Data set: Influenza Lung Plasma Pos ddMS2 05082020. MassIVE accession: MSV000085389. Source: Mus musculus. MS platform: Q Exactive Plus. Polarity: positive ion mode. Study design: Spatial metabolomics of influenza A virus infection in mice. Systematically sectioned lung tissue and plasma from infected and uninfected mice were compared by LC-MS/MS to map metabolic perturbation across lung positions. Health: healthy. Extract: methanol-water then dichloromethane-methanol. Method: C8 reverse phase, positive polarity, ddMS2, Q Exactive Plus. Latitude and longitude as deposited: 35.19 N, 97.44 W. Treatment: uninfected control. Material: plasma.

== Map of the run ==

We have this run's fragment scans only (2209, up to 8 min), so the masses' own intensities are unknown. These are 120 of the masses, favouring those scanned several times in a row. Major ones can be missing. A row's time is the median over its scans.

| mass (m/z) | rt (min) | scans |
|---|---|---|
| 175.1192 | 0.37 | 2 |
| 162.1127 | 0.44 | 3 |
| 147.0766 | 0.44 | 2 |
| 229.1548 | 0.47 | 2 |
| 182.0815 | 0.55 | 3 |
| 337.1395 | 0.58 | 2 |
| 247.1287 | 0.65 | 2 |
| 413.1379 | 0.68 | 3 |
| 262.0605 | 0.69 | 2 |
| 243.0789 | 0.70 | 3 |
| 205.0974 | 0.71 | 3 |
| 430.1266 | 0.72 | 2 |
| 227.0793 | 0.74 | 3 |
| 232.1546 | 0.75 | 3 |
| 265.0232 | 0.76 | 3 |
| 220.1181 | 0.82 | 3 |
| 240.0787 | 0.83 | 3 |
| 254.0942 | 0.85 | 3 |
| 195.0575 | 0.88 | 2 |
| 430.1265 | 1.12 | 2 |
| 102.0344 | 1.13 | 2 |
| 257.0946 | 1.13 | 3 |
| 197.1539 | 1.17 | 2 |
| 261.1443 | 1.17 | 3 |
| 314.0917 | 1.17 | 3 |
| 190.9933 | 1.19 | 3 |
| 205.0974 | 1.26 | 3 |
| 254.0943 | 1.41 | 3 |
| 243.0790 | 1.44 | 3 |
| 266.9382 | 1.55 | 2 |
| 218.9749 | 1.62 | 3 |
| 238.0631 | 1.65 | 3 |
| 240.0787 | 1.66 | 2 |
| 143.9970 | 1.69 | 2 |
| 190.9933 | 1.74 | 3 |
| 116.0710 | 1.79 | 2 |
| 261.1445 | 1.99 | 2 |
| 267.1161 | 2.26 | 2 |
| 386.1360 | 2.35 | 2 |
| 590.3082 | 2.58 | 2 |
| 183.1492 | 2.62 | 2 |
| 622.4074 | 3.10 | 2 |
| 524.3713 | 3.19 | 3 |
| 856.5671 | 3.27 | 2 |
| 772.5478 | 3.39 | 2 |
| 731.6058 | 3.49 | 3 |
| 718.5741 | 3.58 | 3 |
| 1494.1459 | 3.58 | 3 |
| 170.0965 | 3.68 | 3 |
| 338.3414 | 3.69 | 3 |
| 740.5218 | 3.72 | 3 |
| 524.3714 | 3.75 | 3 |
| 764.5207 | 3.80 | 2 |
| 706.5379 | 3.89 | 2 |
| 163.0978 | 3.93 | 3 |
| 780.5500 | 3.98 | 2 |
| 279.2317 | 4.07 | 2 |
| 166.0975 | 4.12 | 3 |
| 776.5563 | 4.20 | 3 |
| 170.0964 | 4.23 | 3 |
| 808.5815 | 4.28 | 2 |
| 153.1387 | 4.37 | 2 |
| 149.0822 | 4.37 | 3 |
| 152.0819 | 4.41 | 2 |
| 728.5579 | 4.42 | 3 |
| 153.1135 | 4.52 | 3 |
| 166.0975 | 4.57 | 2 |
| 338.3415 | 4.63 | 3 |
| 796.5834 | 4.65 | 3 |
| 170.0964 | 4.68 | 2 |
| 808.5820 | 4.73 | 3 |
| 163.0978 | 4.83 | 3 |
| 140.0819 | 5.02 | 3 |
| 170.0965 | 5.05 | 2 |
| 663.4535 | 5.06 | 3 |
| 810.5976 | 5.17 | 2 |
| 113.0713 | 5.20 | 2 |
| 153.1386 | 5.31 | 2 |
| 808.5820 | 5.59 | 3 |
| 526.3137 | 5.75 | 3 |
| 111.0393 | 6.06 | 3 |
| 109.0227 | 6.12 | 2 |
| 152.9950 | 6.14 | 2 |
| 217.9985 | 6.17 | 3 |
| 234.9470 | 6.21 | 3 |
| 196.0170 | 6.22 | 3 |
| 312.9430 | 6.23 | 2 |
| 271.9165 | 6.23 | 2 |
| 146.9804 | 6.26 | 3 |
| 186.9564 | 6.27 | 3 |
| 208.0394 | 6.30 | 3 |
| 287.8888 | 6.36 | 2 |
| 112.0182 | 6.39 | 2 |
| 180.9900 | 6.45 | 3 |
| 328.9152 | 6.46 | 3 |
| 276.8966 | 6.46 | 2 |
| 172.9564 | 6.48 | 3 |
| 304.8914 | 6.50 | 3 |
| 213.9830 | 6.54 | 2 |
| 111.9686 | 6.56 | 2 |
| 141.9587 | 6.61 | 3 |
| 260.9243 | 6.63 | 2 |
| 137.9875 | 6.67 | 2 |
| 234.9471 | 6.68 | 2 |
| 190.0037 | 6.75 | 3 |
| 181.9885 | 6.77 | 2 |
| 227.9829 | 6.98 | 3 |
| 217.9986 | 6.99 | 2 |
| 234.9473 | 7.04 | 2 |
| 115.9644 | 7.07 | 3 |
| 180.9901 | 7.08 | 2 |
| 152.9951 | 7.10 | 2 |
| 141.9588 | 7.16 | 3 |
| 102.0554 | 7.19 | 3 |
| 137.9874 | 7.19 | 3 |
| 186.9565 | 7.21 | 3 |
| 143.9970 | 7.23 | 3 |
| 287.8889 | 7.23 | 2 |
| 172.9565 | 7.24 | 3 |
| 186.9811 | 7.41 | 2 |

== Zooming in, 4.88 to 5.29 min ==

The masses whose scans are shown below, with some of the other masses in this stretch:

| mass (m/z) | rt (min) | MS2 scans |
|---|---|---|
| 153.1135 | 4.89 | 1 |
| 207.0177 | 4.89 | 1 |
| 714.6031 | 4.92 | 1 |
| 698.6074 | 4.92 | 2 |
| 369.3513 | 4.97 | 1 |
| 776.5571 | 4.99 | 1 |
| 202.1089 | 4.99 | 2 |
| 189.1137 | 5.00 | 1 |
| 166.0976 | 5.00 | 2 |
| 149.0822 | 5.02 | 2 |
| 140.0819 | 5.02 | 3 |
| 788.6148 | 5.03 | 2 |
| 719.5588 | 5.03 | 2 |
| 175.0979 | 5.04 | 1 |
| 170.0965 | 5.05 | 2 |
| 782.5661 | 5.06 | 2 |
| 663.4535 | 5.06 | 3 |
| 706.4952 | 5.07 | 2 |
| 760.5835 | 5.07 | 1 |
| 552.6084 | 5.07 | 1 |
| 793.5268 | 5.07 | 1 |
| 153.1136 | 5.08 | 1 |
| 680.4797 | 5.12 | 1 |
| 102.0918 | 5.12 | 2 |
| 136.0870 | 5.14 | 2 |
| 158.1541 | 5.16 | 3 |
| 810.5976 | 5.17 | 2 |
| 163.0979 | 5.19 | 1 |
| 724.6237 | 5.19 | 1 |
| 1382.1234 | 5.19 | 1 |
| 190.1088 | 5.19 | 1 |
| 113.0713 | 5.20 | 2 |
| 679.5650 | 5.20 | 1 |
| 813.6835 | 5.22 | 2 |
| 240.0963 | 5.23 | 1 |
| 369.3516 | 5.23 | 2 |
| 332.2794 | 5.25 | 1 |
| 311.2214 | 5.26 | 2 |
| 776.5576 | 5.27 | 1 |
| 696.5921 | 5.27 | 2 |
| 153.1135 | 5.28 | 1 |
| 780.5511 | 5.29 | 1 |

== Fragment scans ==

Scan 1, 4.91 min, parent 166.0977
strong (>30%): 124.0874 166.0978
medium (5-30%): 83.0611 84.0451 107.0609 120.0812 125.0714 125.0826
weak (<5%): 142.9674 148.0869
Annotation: Likely formula C8H11N3O ([M+H]+, ion C8H12N3O+).
Peak formulas, by exact mass:
- 166.0978 precursor
- 148.0869 C8H10N3+ (H2O lost)
- 125.0714 C6H9N2O+ (C2H3N lost)
- 124.0874 C6H10N3+ (C2H2O lost)
- 107.0609 C6H7N2+ (C2H5NO lost)
- 84.0451 C4H6NO+ (C4H6N2 lost)
- 83.0611 C4H7N2+ (C4H5NO lost)

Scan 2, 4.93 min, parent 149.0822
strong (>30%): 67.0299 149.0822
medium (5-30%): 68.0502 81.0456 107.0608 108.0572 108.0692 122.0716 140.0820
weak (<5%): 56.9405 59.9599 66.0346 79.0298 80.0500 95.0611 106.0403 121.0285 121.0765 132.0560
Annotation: Composition C7H9N4+; not identified further.
Peak formulas, by exact mass:
- 149.0822 precursor
- 122.0716 C6H8N3+ (HCN lost)
- 108.0692 C6H8N2+•
- 108.0572 C5H6N3+ (C2H3N lost)
- 107.0608 C6H7N2+ (CH2N2 lost)
- 106.0403 C5H4N3+ (C2H5N lost)
- 81.0456 C4H5N2+ (C3H4N2 lost)
- 68.0502 C4H6N+ (C3H3N3 lost)
- 67.0299 C3H3N2+ (C4H6N2 lost)

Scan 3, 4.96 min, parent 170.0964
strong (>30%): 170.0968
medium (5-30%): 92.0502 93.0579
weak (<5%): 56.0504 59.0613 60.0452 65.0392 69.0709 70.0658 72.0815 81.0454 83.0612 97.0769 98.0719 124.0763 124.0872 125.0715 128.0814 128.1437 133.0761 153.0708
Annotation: Composition C12H12N+; not identified further. Class: Benzene and substituted derivatives.
Peak formulas, by exact mass:
- 170.0968 precursor
- 153.0708 C12H9+ (NH3 lost)
- 93.0579 C6H7N+•
- 92.0502 C6H6N+ (C6H6 lost)
- 56.0504 C3H6N+ (C9H6 lost)

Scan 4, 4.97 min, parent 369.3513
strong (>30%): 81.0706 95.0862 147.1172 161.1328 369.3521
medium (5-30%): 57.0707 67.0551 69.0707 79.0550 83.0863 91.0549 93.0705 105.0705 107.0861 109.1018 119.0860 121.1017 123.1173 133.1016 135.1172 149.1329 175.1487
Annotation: Composition C27H45+; not identified further. Class: Steroids and steroid derivatives.
Peak formulas, by exact mass:
- 369.3521 precursor
- 175.1487 C13H19+ (C14H26 lost)
- 161.1328 C12H17+
- 149.1329 C11H17+
- 147.1172 C11H15+
- 135.1172 C10H15+
- 133.1016 C10H13+
- 123.1173 C9H15+
- 121.1017 C9H13+
- 119.0860 C9H11+
- 109.1018 C8H13+
- 107.0861 C8H11+
- 105.0705 C8H9+
- 95.0862 C7H11+
- 93.0705 C7H9+
- 91.0549 C7H7+
- 83.0863 C6H11+
- 81.0706 C6H9+
- 79.0550 C6H7+
- 69.0707 C5H9+
- 67.0551 C5H7+
- 57.0707 C4H9+

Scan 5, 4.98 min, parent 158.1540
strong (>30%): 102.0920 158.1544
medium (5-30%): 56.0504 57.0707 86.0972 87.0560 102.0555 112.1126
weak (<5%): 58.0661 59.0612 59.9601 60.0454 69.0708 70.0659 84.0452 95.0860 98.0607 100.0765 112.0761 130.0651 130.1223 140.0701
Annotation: Likely formula C9H19NO ([M+H]+, ion C9H20NO+).
Peak formulas, by exact mass:
- 158.1544 precursor
- 112.1126 C7H14N+ (C2H6O lost)
- 102.0920 C5H12NO+ (C4H8 lost)
- 100.0765 C5H10NO+ (C4H10 lost)
- 86.0972 C5H12N+ (C4H8O lost)
- 70.0659 C4H8N+ (C5H12O lost)
- 69.0708 C5H9+ (C4H11NO lost)
- 58.0661 C3H8N+ (C6H12O lost)
- 57.0707 C4H9+ (C5H11NO lost)
- 56.0504 C3H6N+ (C6H14O lost)

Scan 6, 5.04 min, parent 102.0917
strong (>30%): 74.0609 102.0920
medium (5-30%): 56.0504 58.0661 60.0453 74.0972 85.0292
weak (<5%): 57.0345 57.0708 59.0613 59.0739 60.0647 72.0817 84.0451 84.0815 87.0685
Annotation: Composition C5H12NO+; not identified further. Class: Carboxylic acids and derivatives.
Peak formulas, by exact mass:
- 102.0920 precursor
- 74.0972 C4H12N+ (CO lost)
- 74.0609 C3H8NO+ (C2H4 lost)
- 72.0817 C4H10N+ (CH2O lost)
- 60.0453 C2H6NO+ (C3H6 lost)
- 58.0661 C3H8N+ (C2H4O lost)
- 57.0708 C4H9+ (CH3NO lost)
- 56.0504 C3H6N+ (C2H6O lost)

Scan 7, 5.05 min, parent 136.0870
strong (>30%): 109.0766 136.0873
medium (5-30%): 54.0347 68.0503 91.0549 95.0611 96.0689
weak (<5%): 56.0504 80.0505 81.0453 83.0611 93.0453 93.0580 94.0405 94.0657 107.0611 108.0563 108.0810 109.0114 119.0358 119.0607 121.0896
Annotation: Composition C7H10N3+; not identified further.
Peak formulas, by exact mass:
- 136.0873 precursor
- 119.0607 C7H7N2+ (NH3 lost)
- 109.0766 C6H9N2+ (HCN lost)
- 108.0563 C5H6N3+ (C2H4 lost)
- 107.0611 C6H7N2+ (CH3N lost)
- 95.0611 C5H7N2+ (C2H3N lost)
- 94.0657 C6H8N+ (CH2N2 lost)
- 93.0453 C5H5N2+ (C2H5N lost)
- 83.0611 C4H7N2+ (C3H3N lost)
- 81.0453 C4H5N2+ (C3H5N lost)
- 68.0503 C4H6N+ (C3H4N2 lost)
- 56.0504 C3H6N+ (C4H4N2 lost)
- 54.0347 C3H4N+ (C4H6N2 lost)

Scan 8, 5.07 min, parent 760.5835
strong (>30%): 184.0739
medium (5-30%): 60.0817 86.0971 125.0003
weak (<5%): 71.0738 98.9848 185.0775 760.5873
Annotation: Fragments are those of a phosphatidylcholine. Mass fits PC 34:1, C42H82NO8P, as [M+H]+. Only the total of carbons and double bonds is known.
Peak formulas, by exact mass:
- 760.5873 precursor
- 184.0739 C5H15NO4P+
- 125.0003 C2H6O4P+
- 86.0971 C5H12N+
- 60.0817 C3H10N+

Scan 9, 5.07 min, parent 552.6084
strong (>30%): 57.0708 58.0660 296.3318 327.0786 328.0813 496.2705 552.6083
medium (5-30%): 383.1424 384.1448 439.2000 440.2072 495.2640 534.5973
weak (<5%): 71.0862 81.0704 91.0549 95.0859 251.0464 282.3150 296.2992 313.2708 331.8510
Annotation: Best ion formula, uncertain: C37H78NO+.

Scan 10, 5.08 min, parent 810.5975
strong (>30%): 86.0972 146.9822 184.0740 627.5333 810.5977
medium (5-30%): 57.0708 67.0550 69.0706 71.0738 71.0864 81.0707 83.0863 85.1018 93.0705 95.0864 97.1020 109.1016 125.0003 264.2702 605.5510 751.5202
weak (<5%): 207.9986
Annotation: Likely formula C46H84NO8P ([M+H]+, ion C46H85NO8P+). This scan alone may not settle the call.
Peak formulas, by exact mass:
- 810.5977 precursor
- 264.2702 C18H34N+
- 184.0740 C5H15NO4P+
- 125.0003 C2H6O4P+
- 109.1016 C8H13+
- 97.1020 C7H13+
- 95.0864 C7H11+
- 93.0705 C7H9+
- 86.0972 C5H12N+
- 85.1018 C6H13+
- 83.0863 C6H11+
- 81.0707 C6H9+
- 71.0864 C5H11+
- 69.0706 C5H9+
- 67.0550 C5H7+
- 57.0708 C4H9+

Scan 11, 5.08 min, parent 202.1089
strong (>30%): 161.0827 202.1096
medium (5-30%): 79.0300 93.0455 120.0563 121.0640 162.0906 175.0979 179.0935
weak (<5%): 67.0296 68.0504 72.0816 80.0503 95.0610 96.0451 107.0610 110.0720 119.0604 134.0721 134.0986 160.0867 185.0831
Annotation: Composition C10H12N5+; not identified further.
Peak formulas, by exact mass:
- 202.1096 precursor
- 175.0979 C9H11N4+ (HCN lost)
- 161.0827 C8H9N4+ (C2H3N lost)
- 134.0721 C7H8N3+ (C3H4N2 lost)
- 120.0563 C6H6N3+ (C4H6N2 lost)
- 119.0604 C7H7N2+ (C3H5N3 lost)
- 93.0455 C5H5N2+ (C5H7N3 lost)
- 79.0300 C4H3N2+ (C6H9N3 lost)
- 68.0504 C4H6N+ (C6H6N4 lost)

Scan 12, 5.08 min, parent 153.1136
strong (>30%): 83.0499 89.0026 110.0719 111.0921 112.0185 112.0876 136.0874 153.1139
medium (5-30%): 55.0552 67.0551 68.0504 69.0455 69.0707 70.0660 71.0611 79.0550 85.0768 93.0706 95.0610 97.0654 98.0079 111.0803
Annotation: Composition C7H13N4+; not identified further.
Peak formulas, by exact mass:
- 153.1139 precursor
- 136.0874 C7H10N3+ (NH3 lost)
- 112.0876 C5H10N3+ (C2H3N lost)
- 111.0921 C6H11N2+ (CH2N2 lost)
- 110.0719 C5H8N3+ (C2H5N lost)
- 95.0610 C5H7N2+ (C2H6N2 lost)
- 85.0768 C4H9N2+ (C3H4N2 lost)
- 71.0611 C3H7N2+ (C4H6N2 lost)
- 70.0660 C4H8N+ (C3H5N3 lost)
- 69.0707 C5H9+ (C2H4N4 lost)
- 69.0455 C3H5N2+ (C4H8N2 lost)
- 68.0504 C4H6N+ (C3H7N3 lost)
- 67.0551 C5H7+ (C2H6N4 lost)
- 55.0552 C4H7+ (C3H6N4 lost)

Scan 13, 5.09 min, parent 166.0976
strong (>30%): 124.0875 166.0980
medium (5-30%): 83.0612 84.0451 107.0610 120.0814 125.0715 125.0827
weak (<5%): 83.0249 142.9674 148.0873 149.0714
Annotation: Likely formula C8H11N3O ([M+H]+, ion C8H12N3O+).
Peak formulas, by exact mass:
- 166.0980 precursor
- 148.0873 C8H10N3+ (H2O lost)
- 125.0715 C6H9N2O+ (C2H3N lost)
- 124.0875 C6H10N3+ (C2H2O lost)
- 107.0610 C6H7N2+ (C2H5NO lost)
- 84.0451 C4H6NO+ (C4H6N2 lost)
- 83.0612 C4H7N2+ (C4H5NO lost)
Possible structures for C8H11N3O [M+H]+ (probability):
- N-(2,5-dimethylpyrimidin-4-yl)acetamide, CC(=O)Nc1nc(C)ncc1C (in silico) 0.09
- CC(=O)Nc1cnc(C)nc1C (in silico) 0.04
- CC(=O)Nc1nc(C)cnc1C (in silico) 0.04
- something else 0.83

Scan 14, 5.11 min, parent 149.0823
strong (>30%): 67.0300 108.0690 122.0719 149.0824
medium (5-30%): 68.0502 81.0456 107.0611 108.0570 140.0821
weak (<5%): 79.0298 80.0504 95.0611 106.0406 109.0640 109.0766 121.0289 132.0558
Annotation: Composition C7H9N4+; not identified further.
Peak formulas, by exact mass:
- 149.0824 precursor
- 122.0719 C6H8N3+ (HCN lost)
- 108.0690 C6H8N2+•
- 108.0570 C5H6N3+ (C2H3N lost)
- 107.0611 C6H7N2+ (CH2N2 lost)
- 106.0406 C5H4N3+ (C2H5N lost)
- 81.0456 C4H5N2+ (C3H4N2 lost)
- 68.0502 C4H6N+ (C3H3N3 lost)
- 67.0300 C3H3N2+ (C4H6N2 lost)

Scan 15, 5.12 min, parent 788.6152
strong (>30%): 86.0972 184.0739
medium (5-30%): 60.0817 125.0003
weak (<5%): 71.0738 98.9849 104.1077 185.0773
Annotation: PC 36:1, C44H86NO8P, [M+H]+; phosphatidylcholine by its class-specific fragments. Only the total of carbons and double bonds is known.
Peak formulas, by exact mass:
- 184.0739 C5H15NO4P+
- 125.0003 C2H6O4P+
- 86.0972 C5H12N+
- 60.0817 C3H10N+

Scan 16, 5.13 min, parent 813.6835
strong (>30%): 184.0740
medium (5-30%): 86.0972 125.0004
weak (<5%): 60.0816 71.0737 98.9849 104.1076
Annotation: Level 3: SM 42:2;O2 | C47H93N2O6P | [M+H]+.
Peak formulas, by exact mass:
- 184.0740 C5H15NO4P+
- 125.0004 C2H6O4P+
- 86.0972 C5H12N+
- 60.0816 C3H10N+

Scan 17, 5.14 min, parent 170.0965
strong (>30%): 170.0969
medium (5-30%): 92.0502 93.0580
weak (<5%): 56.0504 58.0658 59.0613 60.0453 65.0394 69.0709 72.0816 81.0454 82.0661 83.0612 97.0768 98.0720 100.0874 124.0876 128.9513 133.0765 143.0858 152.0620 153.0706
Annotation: Composition C12H12N+; not identified further.
Peak formulas, by exact mass:
- 170.0969 precursor
- 153.0706 C12H9+ (NH3 lost)
- 93.0580 C6H7N+•
- 92.0502 C6H6N+ (C6H6 lost)
- 65.0394 C5H5+ (C7H7N lost)

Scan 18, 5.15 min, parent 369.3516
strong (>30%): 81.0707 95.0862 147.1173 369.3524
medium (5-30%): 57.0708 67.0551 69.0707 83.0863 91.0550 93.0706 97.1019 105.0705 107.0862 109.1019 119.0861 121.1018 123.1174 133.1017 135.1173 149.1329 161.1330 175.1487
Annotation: Composition C27H45+; not identified further. Class: Steroids and steroid derivatives. May be an in-source fragment.
Peak formulas, by exact mass:
- 369.3524 precursor
- 175.1487 C13H19+ (C14H26 lost)
- 161.1330 C12H17+
- 149.1329 C11H17+
- 147.1173 C11H15+
- 135.1173 C10H15+
- 133.1017 C10H13+
- 123.1174 C9H15+
- 121.1018 C9H13+
- 119.0861 C9H11+
- 109.1019 C8H13+
- 107.0862 C8H11+
- 105.0705 C8H9+
- 97.1019 C7H13+
- 95.0862 C7H11+
- 93.0706 C7H9+
- 91.0550 C7H7+
- 83.0863 C6H11+
- 81.0707 C6H9+
- 69.0707 C5H9+
- 67.0551 C5H7+
- 57.0708 C4H9+

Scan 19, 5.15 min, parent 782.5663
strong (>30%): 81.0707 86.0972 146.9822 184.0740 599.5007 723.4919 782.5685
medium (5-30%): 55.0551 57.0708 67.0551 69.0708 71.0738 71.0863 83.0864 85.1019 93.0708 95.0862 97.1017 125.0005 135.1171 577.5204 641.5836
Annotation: Best ion formula, uncertain: C42H82NNaO8P+. Class: Glycerophospholipids.
Peak formulas, by exact mass:
- 782.5685 precursor
- 146.9822 C2H5NaO4P+
- 135.1171 C10H15+
- 97.1017 C7H13+
- 95.0862 C7H11+
- 93.0708 C7H9+
- 86.0972 C5H12N+
- 85.1019 C6H13+
- 83.0864 C6H11+
- 81.0707 C6H9+
- 71.0863 C5H11+
- 69.0708 C5H9+
- 67.0551 C5H7+
- 57.0708 C4H9+
- 55.0551 C4H7+

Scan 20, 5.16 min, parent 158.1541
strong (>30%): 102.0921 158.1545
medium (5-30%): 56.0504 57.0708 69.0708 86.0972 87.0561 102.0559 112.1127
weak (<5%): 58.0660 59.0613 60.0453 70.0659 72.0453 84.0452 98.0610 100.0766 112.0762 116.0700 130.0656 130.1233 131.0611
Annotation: Likely formula C9H19NO ([M+H]+, ion C9H20NO+).
Peak formulas, by exact mass:
- 158.1545 precursor
- 130.1233 C7H16NO+ (C2H4 lost)
- 112.1127 C7H14N+ (C2H6O lost)
- 102.0921 C5H12NO+ (C4H8 lost)
- 86.0972 C5H12N+ (C4H8O lost)
- 72.0453 C3H6NO+ (C6H14 lost)
- 70.0659 C4H8N+ (C5H12O lost)
- 69.0708 C5H9+ (C4H11NO lost)
- 60.0453 C2H6NO+ (C7H14 lost)
- 58.0660 C3H8N+ (C6H12O lost)
- 57.0708 C4H9+ (C5H11NO lost)
- 56.0504 C3H6N+ (C6H14O lost)

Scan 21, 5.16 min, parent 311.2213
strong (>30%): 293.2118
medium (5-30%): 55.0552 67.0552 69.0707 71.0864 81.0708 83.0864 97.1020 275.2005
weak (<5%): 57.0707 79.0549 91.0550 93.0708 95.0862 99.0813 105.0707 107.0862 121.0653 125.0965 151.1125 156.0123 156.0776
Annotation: Composition C18H31O4+; not identified further.
Peak formulas, by exact mass:
- 293.2118 C18H29O3+ (H2O lost)
- 121.0653 C8H9O+ (C10H22O3 lost)
- 99.0813 C6H11O+
- 97.1020 C7H13+
- 95.0862 C7H11+
- 83.0864 C6H11+
- 81.0708 C6H9+
- 79.0549 C6H7+
- 71.0864 C5H11+
- 69.0707 C5H9+
- 67.0552 C5H7+
- 55.0552 C4H7+

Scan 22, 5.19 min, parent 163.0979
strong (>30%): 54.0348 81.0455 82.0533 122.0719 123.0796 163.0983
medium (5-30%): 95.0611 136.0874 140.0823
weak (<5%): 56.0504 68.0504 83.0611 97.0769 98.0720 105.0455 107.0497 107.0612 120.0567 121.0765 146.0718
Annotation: Composition C8H11N4+; not identified further.
Peak formulas, by exact mass:
- 163.0983 precursor
- 136.0874 C7H10N3+ (HCN lost)
- 123.0796 C6H9N3+•
- 122.0719 C6H8N3+ (C2H3N lost)
- 95.0611 C5H7N2+ (C3H4N2 lost)
- 81.0455 C4H5N2+ (C4H6N2 lost)
- 54.0348 C3H4N+ (C5H7N3 lost)

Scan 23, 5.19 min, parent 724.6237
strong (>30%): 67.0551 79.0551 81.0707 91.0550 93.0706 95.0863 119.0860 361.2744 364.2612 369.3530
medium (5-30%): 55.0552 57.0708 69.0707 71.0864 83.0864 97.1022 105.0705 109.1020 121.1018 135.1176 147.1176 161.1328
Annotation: Ranked ion formulas (unconfirmed): C47H82NO4+, score 0.87. Under C47H82NO4+: assigned ions: 369.3530 C27H45+, 361.2744 C23H37O3+, 161.1328 C12H17+, 147.1176 C11H15+, 135.1176 C10H15+, 121.1018 C9H13+, 119.0860 C9H11+, 109.1020 C8H13+, 105.0705 C8H9+, 97.1022 C7H13+, 95.0863 C7H11+, 93.0706 C7H9+, 91.0550 C7H7+, 83.0864 C6H11+, 81.0707 C6H9+, 79.0551 C6H7+, 71.0864 C5H11+, 69.0707 C5H9+, 67.0551 C5H7+, 57.0708 C4H9+, 55.0552 C4H7+.

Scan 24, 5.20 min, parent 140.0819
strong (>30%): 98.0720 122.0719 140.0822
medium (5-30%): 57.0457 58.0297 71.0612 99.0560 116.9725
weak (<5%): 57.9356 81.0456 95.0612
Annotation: Composition C6H10N3O+; not identified further.
Peak formulas, by exact mass:
- 140.0822 precursor
- 122.0719 C6H8N3+ (H2O lost)
- 99.0560 C4H7N2O+ (C2H3N lost)
- 98.0720 C4H8N3+ (C2H2O lost)
- 71.0612 C3H7N2+ (C3H3NO lost)
- 58.0297 C2H4NO+ (C4H6N2 lost)
- 57.0457 C2H5N2+ (C4H5NO lost)

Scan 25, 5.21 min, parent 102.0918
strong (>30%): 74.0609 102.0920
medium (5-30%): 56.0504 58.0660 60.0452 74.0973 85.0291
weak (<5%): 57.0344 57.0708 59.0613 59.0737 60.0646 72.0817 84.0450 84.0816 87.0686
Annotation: Composition C5H12NO+; not identified further. Class: Carboxylic acids and derivatives.
Peak formulas, by exact mass:
- 102.0920 precursor
- 84.0816 C5H10N+ (H2O lost)
- 74.0973 C4H12N+ (CO lost)
- 74.0609 C3H8NO+ (C2H4 lost)
- 72.0817 C4H10N+ (CH2O lost)
- 60.0452 C2H6NO+ (C3H6 lost)
- 58.0660 C3H8N+ (C2H4O lost)
- 57.0708 C4H9+ (CH3NO lost)
- 57.0344 C3H5O+ (C2H7N lost)
- 56.0504 C3H6N+ (C2H6O lost)

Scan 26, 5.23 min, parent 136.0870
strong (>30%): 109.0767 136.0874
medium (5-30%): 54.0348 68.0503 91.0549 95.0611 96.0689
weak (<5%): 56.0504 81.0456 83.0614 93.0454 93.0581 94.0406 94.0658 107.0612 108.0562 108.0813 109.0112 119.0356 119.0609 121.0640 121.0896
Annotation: Composition C7H10N3+; not identified further.
Peak formulas, by exact mass:
- 136.0874 precursor
- 119.0609 C7H7N2+ (NH3 lost)
- 109.0767 C6H9N2+ (HCN lost)
- 108.0562 C5H6N3+ (C2H4 lost)
- 107.0612 C6H7N2+ (CH3N lost)
- 95.0611 C5H7N2+ (C2H3N lost)
- 94.0658 C6H8N+ (CH2N2 lost)
- 94.0406 C4H4N3+ (C3H6 lost)
- 93.0454 C5H5N2+ (C2H5N lost)
- 83.0614 C4H7N2+ (C3H3N lost)
- 81.0456 C4H5N2+ (C3H5N lost)
- 68.0503 C4H6N+ (C3H4N2 lost)
- 56.0504 C3H6N+ (C4H4N2 lost)
- 54.0348 C3H4N+ (C4H6N2 lost)

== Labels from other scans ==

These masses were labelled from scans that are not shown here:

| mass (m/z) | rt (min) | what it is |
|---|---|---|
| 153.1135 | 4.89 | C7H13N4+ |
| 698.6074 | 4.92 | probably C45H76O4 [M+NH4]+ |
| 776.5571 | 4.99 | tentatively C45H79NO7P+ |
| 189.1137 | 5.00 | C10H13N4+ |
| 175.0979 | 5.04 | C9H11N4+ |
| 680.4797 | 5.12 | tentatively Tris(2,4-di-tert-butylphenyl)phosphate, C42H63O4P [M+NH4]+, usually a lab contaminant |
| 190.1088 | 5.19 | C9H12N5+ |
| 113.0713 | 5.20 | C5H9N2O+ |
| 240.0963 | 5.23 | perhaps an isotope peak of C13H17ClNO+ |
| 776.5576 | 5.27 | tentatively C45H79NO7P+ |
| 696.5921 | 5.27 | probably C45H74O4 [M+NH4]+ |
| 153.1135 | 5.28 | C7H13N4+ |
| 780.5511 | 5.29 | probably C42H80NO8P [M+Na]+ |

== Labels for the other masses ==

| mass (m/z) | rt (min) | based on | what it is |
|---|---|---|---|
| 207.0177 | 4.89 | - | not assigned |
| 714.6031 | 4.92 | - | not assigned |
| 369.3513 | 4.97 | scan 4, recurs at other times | C27H45+ (perhaps background, or a peak's tail) |
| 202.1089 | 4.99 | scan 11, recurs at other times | C10H12N5+ (perhaps background, or a peak's tail) |
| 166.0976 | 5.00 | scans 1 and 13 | probably C8H11N3O [M+H]+ |
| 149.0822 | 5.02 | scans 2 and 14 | C7H9N4+ |
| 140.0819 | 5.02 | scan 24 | C6H10N3O+ |
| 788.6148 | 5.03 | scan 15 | PC 36:1, C44H86NO8P [M+H]+ |
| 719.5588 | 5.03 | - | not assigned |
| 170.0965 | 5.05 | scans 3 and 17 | C12H12N+ |
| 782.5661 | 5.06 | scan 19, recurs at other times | tentatively C42H82NNaO8P+ (perhaps background, or a peak's tail) |
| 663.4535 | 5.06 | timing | probably [M+H]+ of the molecule that gives 680.4797 (tentatively Tris(2,4-di-tert-butylphenyl)phosphate), usually a lab contaminant |
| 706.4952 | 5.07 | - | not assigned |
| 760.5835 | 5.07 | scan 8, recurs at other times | PC 34:1, C42H82NO8P [M+H]+ (perhaps background, or a peak's tail) |
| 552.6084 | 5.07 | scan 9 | tentatively C37H78NO+ |
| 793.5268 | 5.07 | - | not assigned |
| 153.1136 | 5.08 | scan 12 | C7H13N4+ |
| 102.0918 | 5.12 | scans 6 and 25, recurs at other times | C5H12NO+ (perhaps background, or a peak's tail) |
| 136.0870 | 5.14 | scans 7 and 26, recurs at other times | C7H10N3+ (perhaps background, or a peak's tail) |
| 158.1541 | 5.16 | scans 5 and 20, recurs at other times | probably C9H19NO [M+H]+ (perhaps background, or a peak's tail) |
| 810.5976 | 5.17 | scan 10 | probably C46H84NO8P [M+H]+ |
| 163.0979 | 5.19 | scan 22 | C8H11N4+ |
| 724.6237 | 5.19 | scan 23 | not assigned |
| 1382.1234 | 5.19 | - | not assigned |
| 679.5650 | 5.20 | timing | probably [M+H]+ of the molecule that gives 696.5921 (C45H74O4) |
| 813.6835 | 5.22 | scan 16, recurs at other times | SM 42:2;O2, C47H93N2O6P [M+H]+ (perhaps background, or a peak's tail) |
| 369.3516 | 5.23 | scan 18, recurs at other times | C27H45+ (perhaps background, or a peak's tail) |
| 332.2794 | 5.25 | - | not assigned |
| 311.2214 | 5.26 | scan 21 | C18H31O4+ |

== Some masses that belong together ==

- At 5.12 min, 2 masses probably come from one molecule, tentatively Tris(2,4-di-tert-butylphenyl)phosphate (C42H63O4P), usually a lab contaminant: 680.4797 [M+NH4]+ and 663.4535 [M+H]+.
- At 5.27 min, 2 masses probably come from one molecule, C45H74O4: 696.5921 [M+NH4]+ and 679.5650 [M+H]+.